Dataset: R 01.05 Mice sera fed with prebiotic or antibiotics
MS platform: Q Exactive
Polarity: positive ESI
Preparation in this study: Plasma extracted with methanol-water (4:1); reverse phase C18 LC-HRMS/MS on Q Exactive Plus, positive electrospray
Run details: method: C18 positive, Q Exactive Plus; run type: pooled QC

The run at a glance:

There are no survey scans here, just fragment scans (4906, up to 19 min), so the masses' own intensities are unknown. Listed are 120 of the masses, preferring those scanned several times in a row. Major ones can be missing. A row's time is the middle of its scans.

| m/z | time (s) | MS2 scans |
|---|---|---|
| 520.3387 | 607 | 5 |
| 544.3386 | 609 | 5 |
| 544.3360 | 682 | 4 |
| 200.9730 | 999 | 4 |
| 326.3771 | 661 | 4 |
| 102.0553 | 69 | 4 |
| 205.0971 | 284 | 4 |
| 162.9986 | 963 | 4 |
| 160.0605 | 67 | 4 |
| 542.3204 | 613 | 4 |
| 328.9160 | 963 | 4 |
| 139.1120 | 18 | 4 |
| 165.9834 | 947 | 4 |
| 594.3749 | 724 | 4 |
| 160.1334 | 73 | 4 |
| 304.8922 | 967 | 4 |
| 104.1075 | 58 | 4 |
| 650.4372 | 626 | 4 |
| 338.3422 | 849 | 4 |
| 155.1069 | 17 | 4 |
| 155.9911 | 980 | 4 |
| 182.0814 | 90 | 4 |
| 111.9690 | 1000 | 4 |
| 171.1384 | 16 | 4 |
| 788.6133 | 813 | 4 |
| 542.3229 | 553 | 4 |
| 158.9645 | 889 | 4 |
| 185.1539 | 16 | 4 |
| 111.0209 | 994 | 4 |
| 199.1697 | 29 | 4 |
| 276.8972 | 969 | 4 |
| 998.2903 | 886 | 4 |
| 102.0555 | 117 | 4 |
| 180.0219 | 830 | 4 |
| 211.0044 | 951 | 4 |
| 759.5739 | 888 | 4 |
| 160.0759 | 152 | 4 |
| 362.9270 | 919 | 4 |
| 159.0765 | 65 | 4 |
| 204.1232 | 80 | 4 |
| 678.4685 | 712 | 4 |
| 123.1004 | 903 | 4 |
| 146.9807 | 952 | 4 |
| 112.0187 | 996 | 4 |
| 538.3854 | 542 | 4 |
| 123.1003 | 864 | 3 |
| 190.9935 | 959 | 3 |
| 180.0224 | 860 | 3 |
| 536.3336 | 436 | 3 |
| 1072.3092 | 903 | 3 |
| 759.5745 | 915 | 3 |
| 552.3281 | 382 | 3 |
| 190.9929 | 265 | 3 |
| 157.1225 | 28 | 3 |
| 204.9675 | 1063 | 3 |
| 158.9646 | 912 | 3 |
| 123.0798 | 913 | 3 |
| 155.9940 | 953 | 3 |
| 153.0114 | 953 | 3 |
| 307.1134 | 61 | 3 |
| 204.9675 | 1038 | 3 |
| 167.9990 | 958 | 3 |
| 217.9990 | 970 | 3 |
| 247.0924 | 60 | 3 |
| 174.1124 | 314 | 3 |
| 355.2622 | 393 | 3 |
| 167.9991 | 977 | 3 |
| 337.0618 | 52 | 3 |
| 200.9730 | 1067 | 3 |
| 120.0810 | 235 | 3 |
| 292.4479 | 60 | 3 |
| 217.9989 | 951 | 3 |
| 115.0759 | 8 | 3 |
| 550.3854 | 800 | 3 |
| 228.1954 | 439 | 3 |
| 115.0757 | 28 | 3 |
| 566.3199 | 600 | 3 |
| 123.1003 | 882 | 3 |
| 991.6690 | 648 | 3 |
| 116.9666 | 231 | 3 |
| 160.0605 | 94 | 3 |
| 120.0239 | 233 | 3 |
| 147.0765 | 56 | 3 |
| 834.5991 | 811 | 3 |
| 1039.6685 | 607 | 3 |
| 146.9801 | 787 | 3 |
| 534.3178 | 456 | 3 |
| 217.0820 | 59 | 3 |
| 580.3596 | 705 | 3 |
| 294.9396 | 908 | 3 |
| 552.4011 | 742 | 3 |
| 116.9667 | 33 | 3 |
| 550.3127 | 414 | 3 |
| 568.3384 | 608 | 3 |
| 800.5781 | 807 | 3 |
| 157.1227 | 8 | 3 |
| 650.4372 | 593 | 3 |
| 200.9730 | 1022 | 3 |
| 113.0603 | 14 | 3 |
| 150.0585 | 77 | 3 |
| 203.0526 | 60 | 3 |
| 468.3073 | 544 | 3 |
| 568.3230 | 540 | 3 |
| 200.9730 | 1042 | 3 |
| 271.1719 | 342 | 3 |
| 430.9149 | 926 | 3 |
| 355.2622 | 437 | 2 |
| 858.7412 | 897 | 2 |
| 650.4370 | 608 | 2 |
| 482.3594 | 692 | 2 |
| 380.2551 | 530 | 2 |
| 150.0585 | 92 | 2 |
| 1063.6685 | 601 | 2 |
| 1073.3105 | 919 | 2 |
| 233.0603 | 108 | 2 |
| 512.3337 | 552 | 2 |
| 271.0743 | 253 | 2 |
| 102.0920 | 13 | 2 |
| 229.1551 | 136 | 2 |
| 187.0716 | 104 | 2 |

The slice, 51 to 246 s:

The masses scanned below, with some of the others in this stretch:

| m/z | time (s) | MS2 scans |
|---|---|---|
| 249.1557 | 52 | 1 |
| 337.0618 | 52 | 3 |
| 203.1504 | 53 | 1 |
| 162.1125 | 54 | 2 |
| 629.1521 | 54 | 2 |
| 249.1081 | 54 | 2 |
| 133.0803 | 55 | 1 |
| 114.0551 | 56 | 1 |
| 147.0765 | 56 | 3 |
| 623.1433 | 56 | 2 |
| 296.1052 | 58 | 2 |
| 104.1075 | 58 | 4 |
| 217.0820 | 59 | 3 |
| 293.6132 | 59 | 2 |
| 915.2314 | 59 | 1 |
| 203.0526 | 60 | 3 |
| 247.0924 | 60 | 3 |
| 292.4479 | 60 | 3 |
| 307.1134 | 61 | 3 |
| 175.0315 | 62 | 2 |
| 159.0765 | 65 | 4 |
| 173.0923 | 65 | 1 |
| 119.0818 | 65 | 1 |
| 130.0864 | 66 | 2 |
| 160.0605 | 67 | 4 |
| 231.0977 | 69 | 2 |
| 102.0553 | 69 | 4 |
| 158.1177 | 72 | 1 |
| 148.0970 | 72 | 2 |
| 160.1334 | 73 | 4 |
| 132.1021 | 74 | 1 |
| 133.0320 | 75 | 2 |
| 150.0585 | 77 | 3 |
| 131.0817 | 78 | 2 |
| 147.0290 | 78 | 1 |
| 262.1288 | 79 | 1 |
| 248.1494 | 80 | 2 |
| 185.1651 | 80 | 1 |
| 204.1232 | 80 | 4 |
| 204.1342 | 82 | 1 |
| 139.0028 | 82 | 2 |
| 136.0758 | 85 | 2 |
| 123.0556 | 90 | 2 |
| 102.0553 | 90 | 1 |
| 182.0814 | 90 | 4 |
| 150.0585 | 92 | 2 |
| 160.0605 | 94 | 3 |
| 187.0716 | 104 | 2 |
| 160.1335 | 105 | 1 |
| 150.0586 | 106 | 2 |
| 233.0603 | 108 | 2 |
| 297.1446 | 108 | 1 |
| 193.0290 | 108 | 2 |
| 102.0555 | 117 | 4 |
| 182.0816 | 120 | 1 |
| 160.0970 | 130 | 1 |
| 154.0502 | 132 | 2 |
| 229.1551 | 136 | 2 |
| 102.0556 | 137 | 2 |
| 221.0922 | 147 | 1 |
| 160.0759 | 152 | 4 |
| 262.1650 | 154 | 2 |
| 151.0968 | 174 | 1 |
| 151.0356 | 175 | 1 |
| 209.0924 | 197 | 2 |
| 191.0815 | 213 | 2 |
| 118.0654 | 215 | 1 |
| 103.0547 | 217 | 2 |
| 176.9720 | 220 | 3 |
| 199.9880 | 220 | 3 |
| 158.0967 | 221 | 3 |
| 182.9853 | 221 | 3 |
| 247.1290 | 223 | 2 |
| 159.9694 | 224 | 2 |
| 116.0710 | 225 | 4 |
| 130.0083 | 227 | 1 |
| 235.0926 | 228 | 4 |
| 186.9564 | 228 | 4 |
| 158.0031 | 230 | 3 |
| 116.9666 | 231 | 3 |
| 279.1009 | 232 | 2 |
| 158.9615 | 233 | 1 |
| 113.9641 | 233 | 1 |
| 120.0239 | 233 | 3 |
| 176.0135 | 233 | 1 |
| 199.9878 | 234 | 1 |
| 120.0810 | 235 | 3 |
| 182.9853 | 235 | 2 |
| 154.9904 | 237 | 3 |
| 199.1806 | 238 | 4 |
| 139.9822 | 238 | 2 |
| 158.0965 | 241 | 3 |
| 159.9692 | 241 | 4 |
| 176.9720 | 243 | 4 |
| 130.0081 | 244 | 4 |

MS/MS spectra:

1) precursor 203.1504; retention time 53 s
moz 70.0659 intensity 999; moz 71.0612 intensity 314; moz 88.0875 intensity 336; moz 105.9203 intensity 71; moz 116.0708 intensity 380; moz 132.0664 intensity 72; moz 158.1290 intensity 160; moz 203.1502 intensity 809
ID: Best structure, with high confidence: Symmetric dimethylarginine, CN=C(NC)NCCCC(N)C(=O)O (C8H18N4O2, [M+H]+). Likely class: Carboxylic acids and derivatives.
Peaks:
m/z 70.0659 C4H8N+
m/z 71.0612 C3H7N2+
m/z 88.0875 C3H10N3+
m/z 116.0708 C5H10NO2+ (loss of C3H9N3)
m/z 158.1290 C7H16N3O+ (loss of CH3NO)
m/z 203.1502 C8H19N4O2+ (precursor)
Possible structures for C8H18N4O2 [M+H]+ (probability):
Symmetric dimethylarginine, CN=C(NC)NCCCC(N)C(=O)O 0.92
none of these 0.08

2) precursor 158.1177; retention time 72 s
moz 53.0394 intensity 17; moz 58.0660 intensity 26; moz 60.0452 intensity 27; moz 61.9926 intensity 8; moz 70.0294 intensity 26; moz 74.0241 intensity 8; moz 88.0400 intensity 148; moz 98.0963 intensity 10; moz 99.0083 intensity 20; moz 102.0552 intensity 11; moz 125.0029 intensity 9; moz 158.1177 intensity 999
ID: Ion formula C8H16NO2+; adduct and structure open.
Peaks:
m/z 53.0394 C4H5+
m/z 58.0660 C3H8N+
m/z 60.0452 C2H6NO+ (loss of C6H10O)
m/z 70.0294 C3H4NO+ (loss of C5H12O)
m/z 74.0241 C2H4NO2+ (loss of C6H12)
m/z 88.0400 C3H6NO2+ (loss of C5H10)
m/z 98.0963 C6H12N+ (loss of C2H4O2)
m/z 102.0552 C4H8NO2+ (loss of C4H8)
m/z 158.1177 C8H16NO2+ (precursor)

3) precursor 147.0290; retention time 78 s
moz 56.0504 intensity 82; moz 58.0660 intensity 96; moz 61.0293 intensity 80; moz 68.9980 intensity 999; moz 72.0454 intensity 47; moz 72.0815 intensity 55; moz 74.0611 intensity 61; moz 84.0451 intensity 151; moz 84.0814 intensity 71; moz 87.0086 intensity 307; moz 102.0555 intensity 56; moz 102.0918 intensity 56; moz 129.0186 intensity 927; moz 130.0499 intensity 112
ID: Ion formula C5H7O5+; adduct and structure open. May be an in-source fragment.
Peaks:
m/z 61.0293 C2H5O2+ (loss of C3H2O3)
m/z 68.9980 C3HO2+ (loss of C2H6O3)
m/z 87.0086 C3H3O3+ (loss of C2H4O2)
m/z 129.0186 C5H5O4+ (loss of H2O)

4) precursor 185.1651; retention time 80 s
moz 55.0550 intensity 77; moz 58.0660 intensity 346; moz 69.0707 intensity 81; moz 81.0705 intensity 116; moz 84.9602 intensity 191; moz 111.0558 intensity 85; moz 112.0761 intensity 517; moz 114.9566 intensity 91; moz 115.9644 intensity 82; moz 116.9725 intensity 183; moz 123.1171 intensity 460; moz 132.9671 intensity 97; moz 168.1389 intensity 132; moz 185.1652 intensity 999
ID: Ion formula C10H21N2O+; adduct and structure open.
Peaks:
m/z 55.0550 C4H7+
m/z 58.0660 C3H8N+
m/z 69.0707 C5H9+
m/z 81.0705 C6H9+
m/z 112.0761 C6H10NO+ (loss of C4H11N)
m/z 123.1171 C9H15+ (loss of CH6N2O)
m/z 168.1389 C10H18NO+ (loss of NH3)
m/z 185.1652 C10H21N2O+ (precursor)

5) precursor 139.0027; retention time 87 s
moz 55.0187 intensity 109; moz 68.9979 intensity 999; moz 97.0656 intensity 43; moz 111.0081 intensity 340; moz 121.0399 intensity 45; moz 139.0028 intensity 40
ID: Ion formula C6H3O4+; adduct and structure open.
Peaks:
m/z 55.0187 C3H3O+ (loss of C3O3)
m/z 68.9979 C3HO2+ (loss of C3H2O2)
m/z 111.0081 C5H3O3+ (loss of CO)
m/z 139.0028 C6H3O4+ (precursor)
Possible structures for C6H4O5 [M+H-H2O]+ (probability):
2-hydroxy-6-oxopyran-4-carboxylic acid, O=C(O)c1cc(O)oc(=O)c1 0.05
4-hydroxy-6-oxopyran-3-carboxylic acid, O=C(O)c1coc(=O)cc1O 0.05
4-hydroxy-6-oxopyran-2-carboxylic acid, O=C(O)c1cc(O)cc(=O)o1 0.04
none of these 0.86

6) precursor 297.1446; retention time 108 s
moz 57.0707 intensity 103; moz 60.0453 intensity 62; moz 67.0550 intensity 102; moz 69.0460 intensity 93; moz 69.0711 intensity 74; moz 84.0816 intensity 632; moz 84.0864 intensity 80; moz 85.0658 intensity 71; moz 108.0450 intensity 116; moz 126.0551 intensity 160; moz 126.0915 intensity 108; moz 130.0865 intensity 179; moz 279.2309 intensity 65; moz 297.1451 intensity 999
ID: Ion formula C14H21N2O5+; adduct and structure open. Likely class: Carboxylic acids and derivatives.
Peaks:
m/z 57.0707 C4H9+
m/z 60.0453 C2H6NO+
m/z 67.0550 C5H7+
m/z 84.0816 C5H10N+
m/z 85.0658 C5H9O+
m/z 108.0450 C6H6NO+
m/z 126.0551 C6H8NO2+
m/z 126.0915 C7H12NO+
m/z 130.0865 C6H12NO2+
m/z 297.1451 C14H21N2O5+ (precursor)
Possible structures (probability):
CC(=O)NC(CCCC[n+]1ccc(CO)c(O)c1)C(=O)O as [M]+ 0.10
CC(=O)NC(CCCC[n+]1cc(O)cc(CO)c1)C(=O)O as [M]+ 0.08
CC(=O)NC(CCCC[n+]1cc([O-])ccc1CO)C(=O)O as [M]+ 0.07
none of these 0.75

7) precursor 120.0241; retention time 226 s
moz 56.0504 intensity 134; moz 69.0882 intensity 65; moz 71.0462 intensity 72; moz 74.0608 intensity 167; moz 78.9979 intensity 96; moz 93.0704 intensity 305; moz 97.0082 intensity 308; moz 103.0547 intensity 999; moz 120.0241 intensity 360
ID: Not annotated.

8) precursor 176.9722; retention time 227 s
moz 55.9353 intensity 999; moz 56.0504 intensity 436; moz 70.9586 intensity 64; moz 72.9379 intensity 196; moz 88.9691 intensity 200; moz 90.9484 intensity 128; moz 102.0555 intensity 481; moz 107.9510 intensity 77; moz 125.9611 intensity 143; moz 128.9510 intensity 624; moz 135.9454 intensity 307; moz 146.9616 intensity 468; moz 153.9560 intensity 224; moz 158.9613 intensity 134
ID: Likely inorganic or metal-containing ion. A better scan would help confirm this.

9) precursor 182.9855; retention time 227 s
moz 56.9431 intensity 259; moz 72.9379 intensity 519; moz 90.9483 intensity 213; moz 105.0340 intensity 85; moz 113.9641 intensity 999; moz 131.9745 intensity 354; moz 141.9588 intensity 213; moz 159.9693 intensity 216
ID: Likely inorganic or metal-containing ion.

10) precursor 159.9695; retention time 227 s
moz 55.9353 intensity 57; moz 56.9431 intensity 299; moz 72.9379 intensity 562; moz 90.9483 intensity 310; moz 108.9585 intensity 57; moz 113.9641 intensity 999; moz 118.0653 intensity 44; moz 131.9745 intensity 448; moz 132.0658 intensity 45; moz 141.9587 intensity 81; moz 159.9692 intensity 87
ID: Likely inorganic or metal-containing ion.

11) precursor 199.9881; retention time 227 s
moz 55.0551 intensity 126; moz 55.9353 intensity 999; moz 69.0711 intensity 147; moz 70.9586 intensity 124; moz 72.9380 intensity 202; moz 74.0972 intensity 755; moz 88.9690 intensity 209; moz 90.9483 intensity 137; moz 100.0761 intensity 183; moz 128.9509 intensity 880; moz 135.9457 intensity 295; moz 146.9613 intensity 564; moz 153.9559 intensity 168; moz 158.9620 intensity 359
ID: Likely inorganic or metal-containing ion.

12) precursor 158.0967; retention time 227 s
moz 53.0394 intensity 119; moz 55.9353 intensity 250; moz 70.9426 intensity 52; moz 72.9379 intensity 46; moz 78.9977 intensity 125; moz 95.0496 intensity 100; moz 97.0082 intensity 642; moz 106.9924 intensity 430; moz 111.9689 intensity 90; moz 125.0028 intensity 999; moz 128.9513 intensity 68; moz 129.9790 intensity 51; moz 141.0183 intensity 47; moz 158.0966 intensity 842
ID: No confident match or formula.

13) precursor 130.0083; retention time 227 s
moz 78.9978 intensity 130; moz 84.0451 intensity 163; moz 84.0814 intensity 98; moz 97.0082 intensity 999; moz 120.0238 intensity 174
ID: Reads as aluminium adduct ion (AlC3H5NO3+).

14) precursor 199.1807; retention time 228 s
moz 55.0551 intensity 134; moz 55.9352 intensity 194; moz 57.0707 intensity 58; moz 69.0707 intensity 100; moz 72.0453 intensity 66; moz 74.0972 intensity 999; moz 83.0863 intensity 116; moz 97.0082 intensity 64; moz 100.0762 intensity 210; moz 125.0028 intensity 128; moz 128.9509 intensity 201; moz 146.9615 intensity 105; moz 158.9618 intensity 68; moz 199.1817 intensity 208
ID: Best ion formula, uncertain: C11H23N2O+.
Peaks:
m/z 55.0551 C4H7+
m/z 57.0707 C4H9+
m/z 69.0707 C5H9+
m/z 72.0453 C3H6NO+
m/z 74.0972 C4H12N+
m/z 83.0863 C6H11+
m/z 100.0762 C5H10NO+ (loss of C6H13N)
m/z 199.1817 C11H23N2O+ (precursor)
Possible structures for C11H22N2O [M+H]+ (probability):
3-cyclohexyl-1,1-diethylurea, CCN(CC)C(=O)NC1CCCCC1 0.35
none of these 0.65

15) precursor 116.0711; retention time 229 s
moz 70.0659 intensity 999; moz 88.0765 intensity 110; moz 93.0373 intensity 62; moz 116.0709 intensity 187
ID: [M+H]+ of C5H9NO2; best candidate, uncertain: Proline, O=C(O)C1CCCN1.
Peaks:
m/z 70.0659 C4H8N+ (loss of CH2O2)
m/z 88.0765 C4H10NO+ (loss of CO)
m/z 116.0709 C5H10NO2+ (precursor)
Possible structures for C5H9NO2 [M+H]+ (probability):
Proline, O=C(O)C1CCCN1 0.63
none of these 0.37

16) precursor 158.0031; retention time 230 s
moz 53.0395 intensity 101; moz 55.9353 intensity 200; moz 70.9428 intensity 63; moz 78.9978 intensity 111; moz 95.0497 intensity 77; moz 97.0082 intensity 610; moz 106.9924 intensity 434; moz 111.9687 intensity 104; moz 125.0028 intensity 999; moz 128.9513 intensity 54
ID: Unknown.

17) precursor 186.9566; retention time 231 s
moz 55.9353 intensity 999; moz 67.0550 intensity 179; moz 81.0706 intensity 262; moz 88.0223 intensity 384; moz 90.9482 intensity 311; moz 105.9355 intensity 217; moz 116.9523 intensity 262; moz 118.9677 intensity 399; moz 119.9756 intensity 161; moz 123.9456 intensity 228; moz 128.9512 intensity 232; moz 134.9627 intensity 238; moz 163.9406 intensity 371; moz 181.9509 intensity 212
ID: Likely inorganic or metal-containing ion.

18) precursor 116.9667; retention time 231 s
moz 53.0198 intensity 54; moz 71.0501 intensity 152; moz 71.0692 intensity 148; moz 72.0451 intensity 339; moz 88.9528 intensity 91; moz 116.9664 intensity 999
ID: No confident match or formula.

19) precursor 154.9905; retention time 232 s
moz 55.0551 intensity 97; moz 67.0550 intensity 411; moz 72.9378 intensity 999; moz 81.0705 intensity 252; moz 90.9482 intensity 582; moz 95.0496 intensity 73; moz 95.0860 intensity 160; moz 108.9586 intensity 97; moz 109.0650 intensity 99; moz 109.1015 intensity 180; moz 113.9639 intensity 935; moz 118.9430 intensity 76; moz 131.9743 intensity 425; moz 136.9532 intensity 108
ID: Reads as iron adduct ion (FeC4H7N2O+).

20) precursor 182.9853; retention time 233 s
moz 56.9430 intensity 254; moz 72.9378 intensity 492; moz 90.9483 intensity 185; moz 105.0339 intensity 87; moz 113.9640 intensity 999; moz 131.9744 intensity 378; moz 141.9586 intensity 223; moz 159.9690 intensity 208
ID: Likely inorganic or metal-containing ion.

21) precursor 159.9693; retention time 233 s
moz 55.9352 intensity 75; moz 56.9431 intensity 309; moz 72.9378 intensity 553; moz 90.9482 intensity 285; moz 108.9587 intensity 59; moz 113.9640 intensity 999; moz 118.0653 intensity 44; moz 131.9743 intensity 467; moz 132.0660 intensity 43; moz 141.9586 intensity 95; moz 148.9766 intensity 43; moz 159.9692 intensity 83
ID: Likely inorganic or metal-containing ion.

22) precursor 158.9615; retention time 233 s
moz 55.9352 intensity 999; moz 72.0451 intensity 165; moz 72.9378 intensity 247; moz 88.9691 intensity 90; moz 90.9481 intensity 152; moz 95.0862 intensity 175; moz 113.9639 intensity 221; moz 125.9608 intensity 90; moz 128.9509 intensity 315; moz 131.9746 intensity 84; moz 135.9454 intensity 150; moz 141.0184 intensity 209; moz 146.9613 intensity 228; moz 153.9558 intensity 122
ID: Likely salt cluster ion.

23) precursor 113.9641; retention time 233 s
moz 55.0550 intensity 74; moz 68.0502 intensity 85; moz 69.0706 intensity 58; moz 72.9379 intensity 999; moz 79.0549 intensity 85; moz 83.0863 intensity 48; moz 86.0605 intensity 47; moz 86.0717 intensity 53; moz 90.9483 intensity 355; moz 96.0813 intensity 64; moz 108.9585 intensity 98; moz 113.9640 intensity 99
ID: Reads as iron adduct ion (FeC2H4NO+).

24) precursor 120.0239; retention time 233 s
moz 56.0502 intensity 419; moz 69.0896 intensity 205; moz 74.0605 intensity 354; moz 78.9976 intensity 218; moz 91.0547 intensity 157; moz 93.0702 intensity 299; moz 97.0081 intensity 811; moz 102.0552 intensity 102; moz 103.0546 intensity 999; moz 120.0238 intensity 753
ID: Unknown.

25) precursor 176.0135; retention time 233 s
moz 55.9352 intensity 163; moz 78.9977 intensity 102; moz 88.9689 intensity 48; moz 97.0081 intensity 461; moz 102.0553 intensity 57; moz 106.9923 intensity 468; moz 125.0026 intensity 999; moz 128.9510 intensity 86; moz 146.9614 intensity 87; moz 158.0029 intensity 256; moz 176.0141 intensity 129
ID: Losses from the precursor: H2O to 158.0029.

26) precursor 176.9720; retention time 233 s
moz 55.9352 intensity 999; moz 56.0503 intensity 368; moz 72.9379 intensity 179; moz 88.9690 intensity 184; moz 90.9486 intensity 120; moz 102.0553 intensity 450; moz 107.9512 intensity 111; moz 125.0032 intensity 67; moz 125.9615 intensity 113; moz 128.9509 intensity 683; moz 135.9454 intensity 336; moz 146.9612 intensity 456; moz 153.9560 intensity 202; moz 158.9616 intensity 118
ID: Likely inorganic or metal-containing ion. A better scan would help confirm this.

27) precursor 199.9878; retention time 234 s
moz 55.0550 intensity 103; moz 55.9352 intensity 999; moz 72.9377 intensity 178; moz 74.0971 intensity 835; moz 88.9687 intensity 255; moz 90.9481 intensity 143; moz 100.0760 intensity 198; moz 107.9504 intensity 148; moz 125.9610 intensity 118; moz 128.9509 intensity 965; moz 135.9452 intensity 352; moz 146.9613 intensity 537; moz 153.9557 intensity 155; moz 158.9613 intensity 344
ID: Likely inorganic or metal-containing ion.

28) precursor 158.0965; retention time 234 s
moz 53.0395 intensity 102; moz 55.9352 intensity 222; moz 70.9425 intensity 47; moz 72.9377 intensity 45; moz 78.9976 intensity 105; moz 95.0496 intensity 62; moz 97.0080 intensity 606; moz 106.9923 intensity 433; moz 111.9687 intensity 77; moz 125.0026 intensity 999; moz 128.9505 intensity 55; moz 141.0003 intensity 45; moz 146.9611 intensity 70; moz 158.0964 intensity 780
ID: Best ion formula, uncertain: C11H12N+. The call may need more than this one scan. Much of the strong signal is not assigned to this ion.

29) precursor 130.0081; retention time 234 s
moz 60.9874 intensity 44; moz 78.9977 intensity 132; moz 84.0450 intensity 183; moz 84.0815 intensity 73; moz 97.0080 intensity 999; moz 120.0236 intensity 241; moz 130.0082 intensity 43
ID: Reads as aluminium adduct ion (AlC3H5NO3+).

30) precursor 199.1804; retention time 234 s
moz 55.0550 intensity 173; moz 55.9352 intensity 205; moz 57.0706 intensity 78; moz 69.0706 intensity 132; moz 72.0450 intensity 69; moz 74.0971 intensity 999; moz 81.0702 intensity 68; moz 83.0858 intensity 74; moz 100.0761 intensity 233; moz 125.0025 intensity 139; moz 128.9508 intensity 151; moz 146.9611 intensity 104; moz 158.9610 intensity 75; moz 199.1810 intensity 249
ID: Ion C11H23N2O+, likely [M+H]+ of C11H22N2O; structure open. Likely class: Organic carbonic acids and derivatives.
Peaks:
m/z 55.0550 C4H7+
m/z 57.0706 C4H9+
m/z 69.0706 C5H9+
m/z 72.0450 C3H6NO+
m/z 74.0971 C4H12N+
m/z 81.0702 C6H9+
m/z 83.0858 C6H11+
m/z 100.0761 C5H10NO+ (loss of C6H13N)
m/z 199.1810 C11H23N2O+ (precursor)
Possible structures for C11H22N2O [M+H]+ (probability):
3-cyclohexyl-1,1-diethylurea, CCN(CC)C(=O)NC1CCCCC1 0.20
none of these 0.80

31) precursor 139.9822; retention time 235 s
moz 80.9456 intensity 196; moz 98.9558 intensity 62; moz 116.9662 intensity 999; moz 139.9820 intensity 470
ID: Likely inorganic or metal-containing ion.

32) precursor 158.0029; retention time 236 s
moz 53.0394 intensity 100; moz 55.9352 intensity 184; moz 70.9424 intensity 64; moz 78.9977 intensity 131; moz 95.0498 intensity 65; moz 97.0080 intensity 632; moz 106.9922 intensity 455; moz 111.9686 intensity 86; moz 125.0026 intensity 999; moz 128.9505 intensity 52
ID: Not annotated.

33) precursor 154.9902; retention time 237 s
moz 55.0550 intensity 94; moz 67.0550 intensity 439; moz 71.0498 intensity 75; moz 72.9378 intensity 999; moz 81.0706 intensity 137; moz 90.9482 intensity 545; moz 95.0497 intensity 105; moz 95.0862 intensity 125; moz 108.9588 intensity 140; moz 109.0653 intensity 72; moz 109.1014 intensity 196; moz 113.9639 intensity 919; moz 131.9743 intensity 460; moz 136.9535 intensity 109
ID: Reads as iron adduct ion (FeC4H7N2O+).

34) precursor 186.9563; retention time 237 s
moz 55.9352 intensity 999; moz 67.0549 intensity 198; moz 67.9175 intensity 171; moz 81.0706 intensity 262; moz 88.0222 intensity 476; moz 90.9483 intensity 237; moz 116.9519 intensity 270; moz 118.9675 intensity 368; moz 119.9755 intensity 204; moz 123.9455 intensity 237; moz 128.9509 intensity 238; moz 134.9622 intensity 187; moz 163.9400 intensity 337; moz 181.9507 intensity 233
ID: Likely inorganic or metal-containing ion.

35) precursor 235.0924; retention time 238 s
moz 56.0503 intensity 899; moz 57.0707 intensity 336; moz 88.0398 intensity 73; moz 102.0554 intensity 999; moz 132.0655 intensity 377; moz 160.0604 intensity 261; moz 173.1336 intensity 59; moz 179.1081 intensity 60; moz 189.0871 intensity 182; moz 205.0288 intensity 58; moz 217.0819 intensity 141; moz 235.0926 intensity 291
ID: [M+H]+ of C8H14N2O6; best candidate, uncertain: Ethylenediaminetriacetic acid, O=C(O)CNCCN(CC(=O)O)CC(=O)O.
Peaks:
m/z 56.0503 C3H6N+
m/z 57.0707 C4H9+
m/z 88.0398 C3H6NO2+
m/z 102.0554 C4H8NO2+
m/z 132.0655 C5H10NO3+
m/z 160.0604 C6H10NO4+ (loss of C2H5NO2)
m/z 189.0871 C7H13N2O4+ (loss of CH2O2)
m/z 217.0819 C8H13N2O5+ (loss of H2O)
m/z 235.0926 C8H15N2O6+ (precursor)
Possible structures for C8H14N2O6 [M+H]+ (probability):
Ethylenediaminetriacetic acid, O=C(O)CNCCN(CC(=O)O)CC(=O)O 0.69
none of these 0.31

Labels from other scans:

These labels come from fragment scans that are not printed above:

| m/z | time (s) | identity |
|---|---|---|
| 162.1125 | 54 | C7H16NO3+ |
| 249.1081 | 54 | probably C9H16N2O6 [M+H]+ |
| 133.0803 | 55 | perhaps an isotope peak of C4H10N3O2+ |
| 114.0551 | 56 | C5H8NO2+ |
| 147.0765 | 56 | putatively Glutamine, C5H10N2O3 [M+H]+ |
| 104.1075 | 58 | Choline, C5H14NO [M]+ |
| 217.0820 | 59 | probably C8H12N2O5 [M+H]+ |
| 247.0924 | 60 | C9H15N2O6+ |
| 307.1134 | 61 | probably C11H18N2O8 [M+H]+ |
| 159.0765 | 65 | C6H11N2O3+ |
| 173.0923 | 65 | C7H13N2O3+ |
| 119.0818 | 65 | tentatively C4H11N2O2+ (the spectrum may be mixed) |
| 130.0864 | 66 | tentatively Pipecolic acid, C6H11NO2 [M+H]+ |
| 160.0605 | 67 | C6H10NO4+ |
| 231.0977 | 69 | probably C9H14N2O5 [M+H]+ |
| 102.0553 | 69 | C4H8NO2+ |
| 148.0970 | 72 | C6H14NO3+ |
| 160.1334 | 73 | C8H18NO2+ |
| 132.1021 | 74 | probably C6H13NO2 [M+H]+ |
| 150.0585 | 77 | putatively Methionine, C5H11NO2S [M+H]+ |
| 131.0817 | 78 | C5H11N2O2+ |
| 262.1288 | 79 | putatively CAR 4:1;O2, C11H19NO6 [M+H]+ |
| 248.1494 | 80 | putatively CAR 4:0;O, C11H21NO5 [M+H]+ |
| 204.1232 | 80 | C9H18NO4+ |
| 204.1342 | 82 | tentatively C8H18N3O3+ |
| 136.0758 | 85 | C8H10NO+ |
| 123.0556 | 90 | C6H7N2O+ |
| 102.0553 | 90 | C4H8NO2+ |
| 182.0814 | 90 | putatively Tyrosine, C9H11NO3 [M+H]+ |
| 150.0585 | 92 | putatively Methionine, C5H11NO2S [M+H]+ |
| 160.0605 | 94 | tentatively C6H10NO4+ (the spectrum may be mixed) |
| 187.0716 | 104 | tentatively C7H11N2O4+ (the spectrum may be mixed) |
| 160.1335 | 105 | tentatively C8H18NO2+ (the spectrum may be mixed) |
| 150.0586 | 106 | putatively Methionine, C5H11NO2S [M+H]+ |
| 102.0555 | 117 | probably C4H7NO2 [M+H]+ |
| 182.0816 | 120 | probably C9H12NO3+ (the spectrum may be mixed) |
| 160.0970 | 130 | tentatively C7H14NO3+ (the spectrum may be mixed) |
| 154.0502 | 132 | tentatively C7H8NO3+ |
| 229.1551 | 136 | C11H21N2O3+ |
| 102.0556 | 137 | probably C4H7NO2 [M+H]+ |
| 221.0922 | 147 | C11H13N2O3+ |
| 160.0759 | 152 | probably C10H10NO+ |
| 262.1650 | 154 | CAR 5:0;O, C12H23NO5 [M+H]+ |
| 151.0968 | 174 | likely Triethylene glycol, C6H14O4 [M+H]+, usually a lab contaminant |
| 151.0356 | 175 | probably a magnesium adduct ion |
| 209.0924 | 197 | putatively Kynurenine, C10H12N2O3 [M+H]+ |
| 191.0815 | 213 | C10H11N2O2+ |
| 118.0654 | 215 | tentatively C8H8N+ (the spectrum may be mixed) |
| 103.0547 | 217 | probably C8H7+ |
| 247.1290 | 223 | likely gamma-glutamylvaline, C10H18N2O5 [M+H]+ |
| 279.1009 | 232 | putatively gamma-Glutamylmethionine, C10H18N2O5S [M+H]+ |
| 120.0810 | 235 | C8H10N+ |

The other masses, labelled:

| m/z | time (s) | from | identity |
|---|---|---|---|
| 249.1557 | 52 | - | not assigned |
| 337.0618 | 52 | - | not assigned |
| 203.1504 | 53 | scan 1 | Symmetric dimethylarginine, C8H18N4O2 [M+H]+ |
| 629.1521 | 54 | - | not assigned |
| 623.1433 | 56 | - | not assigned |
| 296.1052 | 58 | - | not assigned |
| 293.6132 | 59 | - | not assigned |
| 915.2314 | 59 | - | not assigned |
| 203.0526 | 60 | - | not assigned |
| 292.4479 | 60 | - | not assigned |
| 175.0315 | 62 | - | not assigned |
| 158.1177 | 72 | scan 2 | C8H16NO2+ |
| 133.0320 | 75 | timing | probably [M+H-NH3]+ of the molecule that gives 150.0585 (putatively Methionine) |
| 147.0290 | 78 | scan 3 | C5H7O5+ |
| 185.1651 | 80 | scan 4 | C10H21N2O+ |
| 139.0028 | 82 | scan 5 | C6H3O4+ |
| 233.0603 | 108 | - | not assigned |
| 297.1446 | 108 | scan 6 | C14H21N2O5+ |
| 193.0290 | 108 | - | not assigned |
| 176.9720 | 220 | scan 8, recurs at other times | probably an inorganic or metal-containing ion (perhaps background, or a peak's tail) |
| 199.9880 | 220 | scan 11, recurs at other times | probably an inorganic or metal-containing ion (perhaps background, or a peak's tail) |
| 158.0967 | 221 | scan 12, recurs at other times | not assigned (perhaps background, or a peak's tail) |
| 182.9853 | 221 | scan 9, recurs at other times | probably an inorganic or metal-containing ion (perhaps background, or a peak's tail) |
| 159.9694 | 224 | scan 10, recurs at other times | probably an inorganic or metal-containing ion (perhaps background, or a peak's tail) |
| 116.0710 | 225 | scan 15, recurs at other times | tentatively Proline, C5H9NO2 [M+H]+ (perhaps background, or a peak's tail) |
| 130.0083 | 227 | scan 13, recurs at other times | probably an aluminium adduct ion (perhaps background, or a peak's tail) |
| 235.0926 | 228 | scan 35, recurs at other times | tentatively Ethylenediaminetriacetic acid, C8H14N2O6 [M+H]+ (perhaps background, or a peak's tail) |
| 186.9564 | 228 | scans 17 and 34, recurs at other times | probably an inorganic or metal-containing ion (perhaps background, or a peak's tail) |
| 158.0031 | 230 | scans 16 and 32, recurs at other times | not assigned (perhaps background, or a peak's tail) |
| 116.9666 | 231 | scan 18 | not assigned |
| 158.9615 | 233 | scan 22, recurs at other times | probably a salt cluster ion (perhaps background, or a peak's tail) |
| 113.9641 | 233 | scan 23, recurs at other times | probably an iron adduct ion (perhaps background, or a peak's tail) |
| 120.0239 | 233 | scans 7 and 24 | not assigned |
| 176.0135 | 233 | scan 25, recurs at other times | not assigned (perhaps background, or a peak's tail) |
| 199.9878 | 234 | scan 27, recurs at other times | probably an inorganic or metal-containing ion (perhaps background, or a peak's tail) |
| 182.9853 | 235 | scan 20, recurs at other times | probably an inorganic or metal-containing ion (perhaps background, or a peak's tail) |
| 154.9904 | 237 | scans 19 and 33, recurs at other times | probably an iron adduct ion (perhaps background, or a peak's tail) |
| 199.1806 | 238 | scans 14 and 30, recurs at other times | probably C11H22N2O [M+H]+ (perhaps background, or a peak's tail) |
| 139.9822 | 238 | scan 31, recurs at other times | probably an inorganic or metal-containing ion (perhaps background, or a peak's tail) |
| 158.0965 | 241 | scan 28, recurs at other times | tentatively C11H12N+ (the spectrum may be mixed) (perhaps background, or a peak's tail) |
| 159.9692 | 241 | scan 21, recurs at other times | probably an inorganic or metal-containing ion (perhaps background, or a peak's tail) |
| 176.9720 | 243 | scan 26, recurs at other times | probably an inorganic or metal-containing ion (perhaps background, or a peak's tail) |
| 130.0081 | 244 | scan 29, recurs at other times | probably an aluminium adduct ion (perhaps background, or a peak's tail) |

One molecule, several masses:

- At 77 s, 2 masses probably come from one molecule, putatively Methionine (C5H11NO2S): 150.0585 [M+H]+ and 133.0320 [M+H-NH3]+.